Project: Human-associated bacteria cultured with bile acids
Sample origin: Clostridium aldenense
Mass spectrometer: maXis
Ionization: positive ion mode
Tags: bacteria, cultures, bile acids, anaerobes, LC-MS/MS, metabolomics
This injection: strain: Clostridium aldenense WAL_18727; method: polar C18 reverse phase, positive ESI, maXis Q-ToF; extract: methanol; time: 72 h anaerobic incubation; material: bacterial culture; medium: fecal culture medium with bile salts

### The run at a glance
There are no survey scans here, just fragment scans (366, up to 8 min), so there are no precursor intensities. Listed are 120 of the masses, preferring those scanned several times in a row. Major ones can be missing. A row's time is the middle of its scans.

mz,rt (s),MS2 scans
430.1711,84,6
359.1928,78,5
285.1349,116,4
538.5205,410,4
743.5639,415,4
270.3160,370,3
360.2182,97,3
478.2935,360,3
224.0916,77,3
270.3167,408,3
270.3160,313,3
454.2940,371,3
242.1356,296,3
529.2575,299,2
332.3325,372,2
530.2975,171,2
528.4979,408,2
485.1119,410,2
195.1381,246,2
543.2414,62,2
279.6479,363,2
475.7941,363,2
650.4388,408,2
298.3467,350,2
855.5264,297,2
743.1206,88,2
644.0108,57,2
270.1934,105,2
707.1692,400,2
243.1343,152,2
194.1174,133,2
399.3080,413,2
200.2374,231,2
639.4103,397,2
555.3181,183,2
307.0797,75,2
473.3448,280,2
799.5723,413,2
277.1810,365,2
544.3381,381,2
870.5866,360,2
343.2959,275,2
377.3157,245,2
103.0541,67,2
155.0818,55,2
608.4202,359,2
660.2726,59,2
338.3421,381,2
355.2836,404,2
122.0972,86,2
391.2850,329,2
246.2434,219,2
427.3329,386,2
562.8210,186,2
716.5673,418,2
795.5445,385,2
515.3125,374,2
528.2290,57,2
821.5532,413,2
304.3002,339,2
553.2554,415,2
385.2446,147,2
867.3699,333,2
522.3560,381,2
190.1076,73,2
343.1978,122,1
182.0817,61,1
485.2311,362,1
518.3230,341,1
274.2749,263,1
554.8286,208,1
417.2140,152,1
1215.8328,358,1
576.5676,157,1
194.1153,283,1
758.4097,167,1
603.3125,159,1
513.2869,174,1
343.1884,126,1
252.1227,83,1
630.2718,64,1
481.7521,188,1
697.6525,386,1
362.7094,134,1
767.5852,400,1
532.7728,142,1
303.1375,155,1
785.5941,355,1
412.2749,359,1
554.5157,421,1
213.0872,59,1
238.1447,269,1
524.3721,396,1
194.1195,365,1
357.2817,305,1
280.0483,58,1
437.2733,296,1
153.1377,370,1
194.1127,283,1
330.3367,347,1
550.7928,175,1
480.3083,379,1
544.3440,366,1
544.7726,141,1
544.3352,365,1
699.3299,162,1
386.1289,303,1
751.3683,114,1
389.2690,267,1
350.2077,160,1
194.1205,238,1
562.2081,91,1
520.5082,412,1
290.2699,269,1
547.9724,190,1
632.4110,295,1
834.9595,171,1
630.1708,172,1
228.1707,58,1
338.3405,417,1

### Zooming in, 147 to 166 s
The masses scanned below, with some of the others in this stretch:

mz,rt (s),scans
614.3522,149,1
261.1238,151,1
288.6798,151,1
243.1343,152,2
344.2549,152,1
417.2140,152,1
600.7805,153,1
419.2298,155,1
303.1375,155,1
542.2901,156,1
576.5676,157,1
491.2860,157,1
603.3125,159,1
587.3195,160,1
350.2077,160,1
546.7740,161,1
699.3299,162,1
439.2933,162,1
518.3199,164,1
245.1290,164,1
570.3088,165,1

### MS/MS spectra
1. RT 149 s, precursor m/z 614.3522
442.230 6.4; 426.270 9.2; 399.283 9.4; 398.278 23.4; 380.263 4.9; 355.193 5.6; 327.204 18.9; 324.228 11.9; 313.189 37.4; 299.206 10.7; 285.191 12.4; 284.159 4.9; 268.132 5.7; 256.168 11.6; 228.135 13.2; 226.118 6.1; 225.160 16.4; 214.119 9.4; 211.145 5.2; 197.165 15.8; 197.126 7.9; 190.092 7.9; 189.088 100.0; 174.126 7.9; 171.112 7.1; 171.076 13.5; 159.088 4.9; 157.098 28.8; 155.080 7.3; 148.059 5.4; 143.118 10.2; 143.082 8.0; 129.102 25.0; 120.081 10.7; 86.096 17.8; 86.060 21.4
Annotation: Likely formula C27H47N7O9 ([M+H]+, ion C27H48N7O9+). (p = 0.87).
Peak assignments: 86.060 C4H8NO+; 86.096 C5H12N+; 120.081 C8H10N+; 129.102 C6H13N2O+; 143.082 C6H11N2O2+; 143.118 C7H15N2O+; 159.088 C5H11N4O2+; 171.076 C7H11N2O3+; 171.112 C8H15N2O2+; 197.165 C11H21N2O+; 211.145 C11H19N2O2+; 214.119 C9H16N3O3+; 225.160 C12H21N2O2+; 226.118 C10H16N3O3+; 268.132 C17H18NO2+; 324.228 C17H30N3O3+; 327.204 C15H27N4O4+; 355.193 C11H27N6O7+; 442.230 C19H32N5O7+

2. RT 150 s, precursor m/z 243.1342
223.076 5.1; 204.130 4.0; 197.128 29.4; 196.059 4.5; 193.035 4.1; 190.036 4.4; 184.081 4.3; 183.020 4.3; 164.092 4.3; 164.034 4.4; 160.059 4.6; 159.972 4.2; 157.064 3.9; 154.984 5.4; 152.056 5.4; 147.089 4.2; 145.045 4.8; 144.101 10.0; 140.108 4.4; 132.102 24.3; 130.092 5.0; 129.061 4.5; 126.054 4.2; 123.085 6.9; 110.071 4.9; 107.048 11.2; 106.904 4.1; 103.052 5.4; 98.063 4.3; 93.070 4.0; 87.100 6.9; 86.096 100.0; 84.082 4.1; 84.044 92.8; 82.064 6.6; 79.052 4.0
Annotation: Likely formula C11H18N2O4 ([M+H]+, ion C11H19N2O4+). (p = 0.70). Class: Carboxylic acids and derivatives. This scan alone may not settle the call.
Peak assignments: 84.044 C4H6NO+; 86.096 C5H12N+; 93.070 C7H9+; 132.102 C6H14NO2+; 140.108 C8H14NO+; 144.101 C7H14NO2+; 164.092 C6H14NO4+; 197.128 C10H17N2O2+
Possible structures for C11H18N2O4 [M+H]+ (probability): Pyroglutamylleucine, CC(C)CC(NC(=O)C1CCC(=O)N1)C(=O)O (13%); none of these (87%)

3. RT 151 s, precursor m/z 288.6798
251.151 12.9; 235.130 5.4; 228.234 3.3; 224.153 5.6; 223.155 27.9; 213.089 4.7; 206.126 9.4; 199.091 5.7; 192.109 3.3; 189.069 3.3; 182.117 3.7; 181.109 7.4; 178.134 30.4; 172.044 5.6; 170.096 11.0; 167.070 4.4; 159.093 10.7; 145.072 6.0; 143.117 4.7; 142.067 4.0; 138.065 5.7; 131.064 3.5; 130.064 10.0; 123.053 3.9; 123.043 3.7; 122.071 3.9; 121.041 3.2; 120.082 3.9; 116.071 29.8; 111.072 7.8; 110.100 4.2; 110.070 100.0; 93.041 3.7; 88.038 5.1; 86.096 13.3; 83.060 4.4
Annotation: Small ions: 86.096 C5H12N+.

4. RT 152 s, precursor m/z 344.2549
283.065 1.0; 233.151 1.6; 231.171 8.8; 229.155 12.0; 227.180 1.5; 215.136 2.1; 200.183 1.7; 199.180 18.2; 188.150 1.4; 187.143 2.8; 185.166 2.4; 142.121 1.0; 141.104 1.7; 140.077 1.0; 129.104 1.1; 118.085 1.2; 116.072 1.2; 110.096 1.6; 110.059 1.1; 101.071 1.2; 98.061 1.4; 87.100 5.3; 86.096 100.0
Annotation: Likely formula C17H33N3O4 ([M+H]+, ion C17H34N3O4+). (p = 0.95).
Peak assignments: 86.096 C5H12N+; 199.180 C11H23N2O+; 229.155 C11H21N2O3+; 231.171 C11H23N2O3+
Possible structures for C17H33N3O4 [M+H]+ (probability): Ile-Ile-Val, CCC(C)C(N)C(=O)NC(C(=O)NC(C(=O)O)C(C)C)C(C)CC (18%); Leu-Ile-Val, CCC(C)C(NC(=O)C(N)CC(C)C)C(=O)NC(C(=O)O)C(C)C (7%); Ile-Leu-Val, CCC(C)C(N)C(=O)NC(CC(C)C)C(=O)NC(C(=O)O)C(C)C (7%); Leu-Leu-Val, CC(C)CC(N)C(=O)NC(CC(C)C)C(=O)NC(C(=O)O)C(C)C (5%); none of these (63%)

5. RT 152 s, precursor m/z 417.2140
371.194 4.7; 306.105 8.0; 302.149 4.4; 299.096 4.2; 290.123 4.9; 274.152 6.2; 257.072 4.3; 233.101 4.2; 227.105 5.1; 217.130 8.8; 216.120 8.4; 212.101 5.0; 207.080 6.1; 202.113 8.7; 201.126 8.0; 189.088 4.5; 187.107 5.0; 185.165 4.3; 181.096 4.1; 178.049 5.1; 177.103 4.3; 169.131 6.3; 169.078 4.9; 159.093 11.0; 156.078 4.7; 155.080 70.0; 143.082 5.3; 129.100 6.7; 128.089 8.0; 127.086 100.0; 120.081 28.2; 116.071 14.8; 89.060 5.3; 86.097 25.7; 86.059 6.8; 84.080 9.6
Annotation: Likely formula C21H28N4O5 ([M+H]+, ion C21H29N4O5+). (p = 0.90). Class: Polypeptides.
Peak assignments: 86.097 C5H12N+; 116.071 C5H10NO2+; 120.081 C8H10N+; 127.086 C6H11N2O+; 143.082 C6H11N2O2+; 177.103 C10H13N2O+; 185.165 C10H21N2O+; 187.107 C8H15N2O3+; 207.080 C15H11O+; 217.130 C8H17N4O3+; 302.149 C16H20N3O3+
Possible structures for C21H28N4O5 [M+H]+ (probability): NCC(=O)N1CCCC1C(=O)NC(Cc1ccccc1)C(=O)N1CCCC1C(=O)O (in silico) (18%); none of these (82%)

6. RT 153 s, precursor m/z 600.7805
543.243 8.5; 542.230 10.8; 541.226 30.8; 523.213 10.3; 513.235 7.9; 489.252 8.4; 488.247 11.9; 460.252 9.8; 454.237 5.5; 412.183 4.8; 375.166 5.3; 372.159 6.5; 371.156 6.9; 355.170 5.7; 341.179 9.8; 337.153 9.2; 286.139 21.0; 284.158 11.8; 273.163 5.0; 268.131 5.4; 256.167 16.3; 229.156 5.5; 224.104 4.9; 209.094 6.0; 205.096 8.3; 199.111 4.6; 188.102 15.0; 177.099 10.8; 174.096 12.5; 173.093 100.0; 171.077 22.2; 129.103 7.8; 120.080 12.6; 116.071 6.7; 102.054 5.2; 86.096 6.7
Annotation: Small ions: 129.103 C6H13N2O+, 120.080 C8H10N+, 116.071 C5H10NO2+, 86.096 C5H12N+.

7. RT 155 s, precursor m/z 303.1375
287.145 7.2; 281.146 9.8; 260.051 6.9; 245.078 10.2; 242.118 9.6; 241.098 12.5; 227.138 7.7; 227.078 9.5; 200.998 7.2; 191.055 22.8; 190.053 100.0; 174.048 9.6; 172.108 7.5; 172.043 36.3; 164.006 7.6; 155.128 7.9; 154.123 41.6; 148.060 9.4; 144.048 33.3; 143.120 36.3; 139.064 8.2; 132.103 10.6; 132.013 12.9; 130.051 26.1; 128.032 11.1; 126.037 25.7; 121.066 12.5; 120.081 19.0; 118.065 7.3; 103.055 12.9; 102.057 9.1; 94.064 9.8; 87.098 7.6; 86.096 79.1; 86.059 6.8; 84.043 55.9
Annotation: Likely formula C13H22N2O4S ([M+H]+, ion C13H23N2O4S+). (p = 0.76). Class: Carboxylic acids and derivatives.
Peak assignments: 86.096 C5H12N+; 94.064 C6H8N+; 103.055 C8H7+; 118.065 C8H8N+; 120.081 C8H10N+; 126.037 C6H8NS+; 130.051 C5H8NO3+; 132.103 C6H14NO2+; 144.048 C6H10NOS+; 148.060 C5H10NO4+; 154.123 C9H16NO+; 172.043 C7H10NO2S+; 190.053 C7H12NO3S+; 227.138 C11H19N2O3+

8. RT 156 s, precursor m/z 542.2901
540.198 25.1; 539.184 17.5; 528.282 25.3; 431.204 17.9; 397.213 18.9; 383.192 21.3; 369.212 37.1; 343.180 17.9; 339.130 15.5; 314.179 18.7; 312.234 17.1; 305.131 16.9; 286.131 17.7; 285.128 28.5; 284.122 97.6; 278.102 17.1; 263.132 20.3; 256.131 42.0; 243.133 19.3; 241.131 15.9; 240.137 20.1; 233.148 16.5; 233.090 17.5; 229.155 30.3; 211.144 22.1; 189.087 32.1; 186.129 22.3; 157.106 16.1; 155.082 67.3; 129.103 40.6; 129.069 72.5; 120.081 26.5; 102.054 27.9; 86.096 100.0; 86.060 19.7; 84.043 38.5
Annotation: Small ions: 129.103 C6H13N2O+, 129.069 C10H9+, 120.081 C8H10N+, 102.054 C4H8NO2+, 86.096 C5H12N+, 86.060 C4H8NO+. Often a marker: 120.081 (phenylalanine immonium), 86.096 (leucine or isoleucine immonium); isomers are possible.

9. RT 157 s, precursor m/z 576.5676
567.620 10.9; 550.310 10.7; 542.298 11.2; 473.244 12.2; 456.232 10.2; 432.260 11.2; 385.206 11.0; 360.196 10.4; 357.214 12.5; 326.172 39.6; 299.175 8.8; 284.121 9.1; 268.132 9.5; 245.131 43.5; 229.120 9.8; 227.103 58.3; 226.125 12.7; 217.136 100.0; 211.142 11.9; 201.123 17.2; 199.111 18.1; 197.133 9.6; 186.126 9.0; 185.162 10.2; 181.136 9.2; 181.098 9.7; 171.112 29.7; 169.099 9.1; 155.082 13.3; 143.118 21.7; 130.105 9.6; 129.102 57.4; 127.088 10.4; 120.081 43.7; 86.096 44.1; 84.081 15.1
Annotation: Small ions: 143.118 C7H15N2O+, 120.081 C8H10N+, 86.096 C5H12N+, 84.081 C5H10N+. Often a marker: 120.081 (phenylalanine immonium), 86.096 (leucine or isoleucine immonium), 84.081 (lysine or pipecolate immonium); isomers are possible.

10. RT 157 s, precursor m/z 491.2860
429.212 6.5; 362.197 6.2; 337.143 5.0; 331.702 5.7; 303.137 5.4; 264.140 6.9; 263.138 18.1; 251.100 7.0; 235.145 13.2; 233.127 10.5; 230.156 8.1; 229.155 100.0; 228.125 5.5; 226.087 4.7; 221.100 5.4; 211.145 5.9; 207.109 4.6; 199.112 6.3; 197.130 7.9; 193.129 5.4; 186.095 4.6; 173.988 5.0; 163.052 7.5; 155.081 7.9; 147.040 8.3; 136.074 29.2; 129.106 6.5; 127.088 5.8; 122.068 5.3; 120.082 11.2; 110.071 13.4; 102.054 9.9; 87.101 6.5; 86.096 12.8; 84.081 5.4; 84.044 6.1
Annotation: Ion formula probably C25H39N4O6+. (p = 0.58).
Peak assignments: 84.044 C4H6NO+; 84.081 C5H10N+; 86.096 C5H12N+; 110.071 C5H8N3+; 147.040 C4H7N2O4+; 155.081 C7H11N2O2+; 193.129 C6H17N4O3+; 197.130 C10H17N2O2+; 199.112 C14H15O+; 207.109 C6H15N4O4+; 211.145 C11H19N2O2+; 226.087 C14H12NO2+; 229.155 C11H21N2O3+; 235.145 C13H19N2O2+; 251.100 C7H15N4O6+; 263.138 C14H19N2O3+; 362.197 C20H28NO5+; 429.212 C22H29N4O5+
Possible structures for C25H38N4O6 [M+H]+ (probability): tyrosyl-l-valyl-l-prolyl-l-leucine, CC(C)CC(NC(=O)C1CCCN1C(=O)C(NC(=O)C(N)Cc1ccc(O)cc1)C(C)C)C(=O)O (32%); none of these (68%)

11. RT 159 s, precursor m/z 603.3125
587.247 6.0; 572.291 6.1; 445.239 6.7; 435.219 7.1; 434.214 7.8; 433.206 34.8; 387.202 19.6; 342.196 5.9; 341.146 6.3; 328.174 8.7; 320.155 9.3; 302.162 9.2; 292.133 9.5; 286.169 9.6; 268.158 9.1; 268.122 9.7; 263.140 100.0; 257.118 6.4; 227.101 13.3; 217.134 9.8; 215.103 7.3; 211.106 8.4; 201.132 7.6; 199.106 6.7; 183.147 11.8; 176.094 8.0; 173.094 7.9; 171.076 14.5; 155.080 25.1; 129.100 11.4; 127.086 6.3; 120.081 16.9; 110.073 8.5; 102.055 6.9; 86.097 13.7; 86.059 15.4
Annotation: Likely formula C29H42N6O8 ([M+H]+, ion C29H43N6O8+). (p = 0.92). Class: Carboxylic acids and derivatives. This scan alone may not settle the call.
Peak assignments: 86.059 C4H8NO+; 102.055 C4H8NO2+; 120.081 C8H10N+; 127.086 C6H11N2O+; 155.080 C5H9N5O+•; 171.076 C7H11N2O3+; 176.094 C8H10N5+; 217.134 C13H17N2O+; 257.118 C16H17O3+; 263.140 C14H19N2O3+; 292.133 C19H18NO2+; 302.162 C15H20N5O2+; 320.155 C11H22N5O6+; 341.146 C14H21N4O6+; 435.219 C16H31N6O8+; 445.239 C18H33N6O7+

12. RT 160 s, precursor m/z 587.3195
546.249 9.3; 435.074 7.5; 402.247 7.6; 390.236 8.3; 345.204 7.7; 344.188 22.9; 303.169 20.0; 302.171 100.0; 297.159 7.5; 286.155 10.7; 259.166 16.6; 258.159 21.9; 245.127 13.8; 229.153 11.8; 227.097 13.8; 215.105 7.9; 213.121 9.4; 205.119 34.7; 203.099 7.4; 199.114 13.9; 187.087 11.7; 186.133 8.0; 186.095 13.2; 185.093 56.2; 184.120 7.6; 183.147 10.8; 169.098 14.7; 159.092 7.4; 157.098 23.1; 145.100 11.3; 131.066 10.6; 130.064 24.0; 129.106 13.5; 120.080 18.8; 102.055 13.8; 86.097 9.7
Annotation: Likely formula C29H42N6O7 ([M+H]+, ion C29H43N6O7+). (p = 0.84). Class: Polypeptides. This scan alone may not settle the call.
Peak assignments: 86.097 C5H12N+; 102.055 C4H8NO2+; 130.064 C9H8N+; 145.100 C11H13+; 157.098 C7H13N2O2+; 159.092 C10H11N2+; 169.098 C8H13N2O2+; 184.120 C7H14N5O+; 187.087 C11H11N2O+; 215.105 C10H11N6+; 227.097 C5H15N4O6+; 286.155 C16H20N3O2+; 297.159 C18H21N2O2+; 302.171 C13H24N3O5+; 344.188 C23H24N2O+•; 390.236 C16H32N5O6+

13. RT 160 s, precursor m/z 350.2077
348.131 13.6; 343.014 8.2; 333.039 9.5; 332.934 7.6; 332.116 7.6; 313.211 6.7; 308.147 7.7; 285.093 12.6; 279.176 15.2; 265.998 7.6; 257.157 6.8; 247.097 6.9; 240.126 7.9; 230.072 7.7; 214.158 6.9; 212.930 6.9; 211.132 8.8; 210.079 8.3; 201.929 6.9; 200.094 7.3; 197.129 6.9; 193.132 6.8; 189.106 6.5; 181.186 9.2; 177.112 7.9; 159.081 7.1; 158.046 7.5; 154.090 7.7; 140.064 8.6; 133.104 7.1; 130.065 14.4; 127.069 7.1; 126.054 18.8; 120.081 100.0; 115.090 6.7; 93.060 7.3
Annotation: Likely formula C18H27N3O4 ([M+H]+, ion C18H28N3O4+). (p = 0.74).
Peak assignments: 120.081 C8H10N+; 126.054 C6H8NO2+; 130.065 C9H8N+; 159.081 C11H11O+; 197.129 C10H17N2O2+; 211.132 C12H19O3+; 247.097 C14H15O4+

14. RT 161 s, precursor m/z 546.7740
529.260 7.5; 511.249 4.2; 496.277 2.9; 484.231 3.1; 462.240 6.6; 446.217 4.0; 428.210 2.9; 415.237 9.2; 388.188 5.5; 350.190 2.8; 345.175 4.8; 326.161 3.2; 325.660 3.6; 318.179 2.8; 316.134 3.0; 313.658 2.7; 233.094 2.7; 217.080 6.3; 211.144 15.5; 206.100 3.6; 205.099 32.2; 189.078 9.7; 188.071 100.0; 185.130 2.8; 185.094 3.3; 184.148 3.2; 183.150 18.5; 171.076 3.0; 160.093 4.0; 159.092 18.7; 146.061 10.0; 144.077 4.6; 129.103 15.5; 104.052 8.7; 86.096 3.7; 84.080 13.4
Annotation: Small ions: 129.103 C6H13N2O+, 84.080 C5H10N+.

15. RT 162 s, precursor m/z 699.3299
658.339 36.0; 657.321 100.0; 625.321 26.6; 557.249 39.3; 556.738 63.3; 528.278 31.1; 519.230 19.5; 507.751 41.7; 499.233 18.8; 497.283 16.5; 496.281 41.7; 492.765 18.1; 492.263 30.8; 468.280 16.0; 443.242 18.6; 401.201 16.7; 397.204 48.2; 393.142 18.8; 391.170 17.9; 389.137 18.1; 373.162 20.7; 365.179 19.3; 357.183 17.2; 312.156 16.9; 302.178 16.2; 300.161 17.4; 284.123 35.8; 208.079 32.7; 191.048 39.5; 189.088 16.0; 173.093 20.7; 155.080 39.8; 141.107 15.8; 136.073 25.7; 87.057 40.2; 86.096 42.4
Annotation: Precursor loses C2H2O to 657.321. Small ions: 86.096 C5H12N+. Often a marker: 86.096 (leucine or isoleucine immonium); isomers are possible.

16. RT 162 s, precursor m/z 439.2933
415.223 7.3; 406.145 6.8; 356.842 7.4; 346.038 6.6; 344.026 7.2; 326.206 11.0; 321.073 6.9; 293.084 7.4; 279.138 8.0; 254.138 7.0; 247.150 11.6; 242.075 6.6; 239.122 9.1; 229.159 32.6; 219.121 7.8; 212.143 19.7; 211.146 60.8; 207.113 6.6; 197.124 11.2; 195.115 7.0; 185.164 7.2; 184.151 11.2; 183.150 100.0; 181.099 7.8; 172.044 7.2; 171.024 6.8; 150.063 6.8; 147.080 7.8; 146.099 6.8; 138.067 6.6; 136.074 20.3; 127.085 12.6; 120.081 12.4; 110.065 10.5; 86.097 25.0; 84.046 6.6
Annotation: Ion formula probably C22H39N4O5+. This scan alone may not settle the call. (p = 0.79).
Peak assignments: 86.097 C5H12N+; 120.081 C8H10N+; 136.074 C6H8N4+•; 147.080 C10H11O+; 183.150 C10H19N2O+; 185.164 C10H21N2O+; 197.124 C5H17N4O4+; 207.113 C11H15N2O2+; 212.143 C15H18N+; 229.159 C16H21O+; 254.138 C13H20NO4+; 326.206 C16H28N3O4+

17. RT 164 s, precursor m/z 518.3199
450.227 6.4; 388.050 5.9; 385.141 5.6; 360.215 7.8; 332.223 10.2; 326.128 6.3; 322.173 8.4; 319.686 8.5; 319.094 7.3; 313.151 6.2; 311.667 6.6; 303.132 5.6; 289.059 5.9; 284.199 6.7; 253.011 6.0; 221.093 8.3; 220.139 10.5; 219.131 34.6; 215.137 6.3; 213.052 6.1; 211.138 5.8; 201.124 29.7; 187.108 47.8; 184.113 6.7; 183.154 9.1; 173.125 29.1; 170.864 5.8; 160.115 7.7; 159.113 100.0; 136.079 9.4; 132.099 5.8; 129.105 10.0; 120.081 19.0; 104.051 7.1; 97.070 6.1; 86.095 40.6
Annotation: Likely formula C23H43N5O8 ([M+H]+, ion C23H44N5O8+). This scan alone may not settle the call. (p = 0.89).
Peak assignments: 120.081 C8H10N+; 159.113 C7H15N2O2+; 187.108 C8H15N2O3+; 201.124 C9H17N2O3+; 213.052 C8H9N2O5+; 220.139 C7H18N5O3+; 221.093 C11H13N2O3+; 313.151 C13H21N4O5+; 322.173 C11H24N5O6+; 332.223 C20H30NO3+

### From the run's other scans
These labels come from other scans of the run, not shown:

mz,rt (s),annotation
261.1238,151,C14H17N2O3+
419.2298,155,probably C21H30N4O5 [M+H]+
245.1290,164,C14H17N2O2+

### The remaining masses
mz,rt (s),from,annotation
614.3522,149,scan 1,probably C27H47N7O9 [M+H]+
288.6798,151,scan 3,unknown
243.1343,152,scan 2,probably C11H18N2O4 [M+H]+
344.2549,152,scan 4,probably C17H33N3O4 [M+H]+
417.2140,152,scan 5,probably C21H28N4O5 [M+H]+
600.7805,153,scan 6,unknown
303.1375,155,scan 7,probably C13H22N2O4S [M+H]+
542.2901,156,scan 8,unknown
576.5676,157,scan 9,unknown
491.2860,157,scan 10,tentatively C25H39N4O6+
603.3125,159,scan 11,probably C29H42N6O8 [M+H]+
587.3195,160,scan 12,probably C29H42N6O7 [M+H]+
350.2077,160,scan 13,probably C18H27N3O4 [M+H]+
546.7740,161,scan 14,unknown
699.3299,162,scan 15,unknown
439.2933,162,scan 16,tentatively C22H39N4O5+
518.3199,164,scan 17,probably C23H43N5O8 [M+H]+
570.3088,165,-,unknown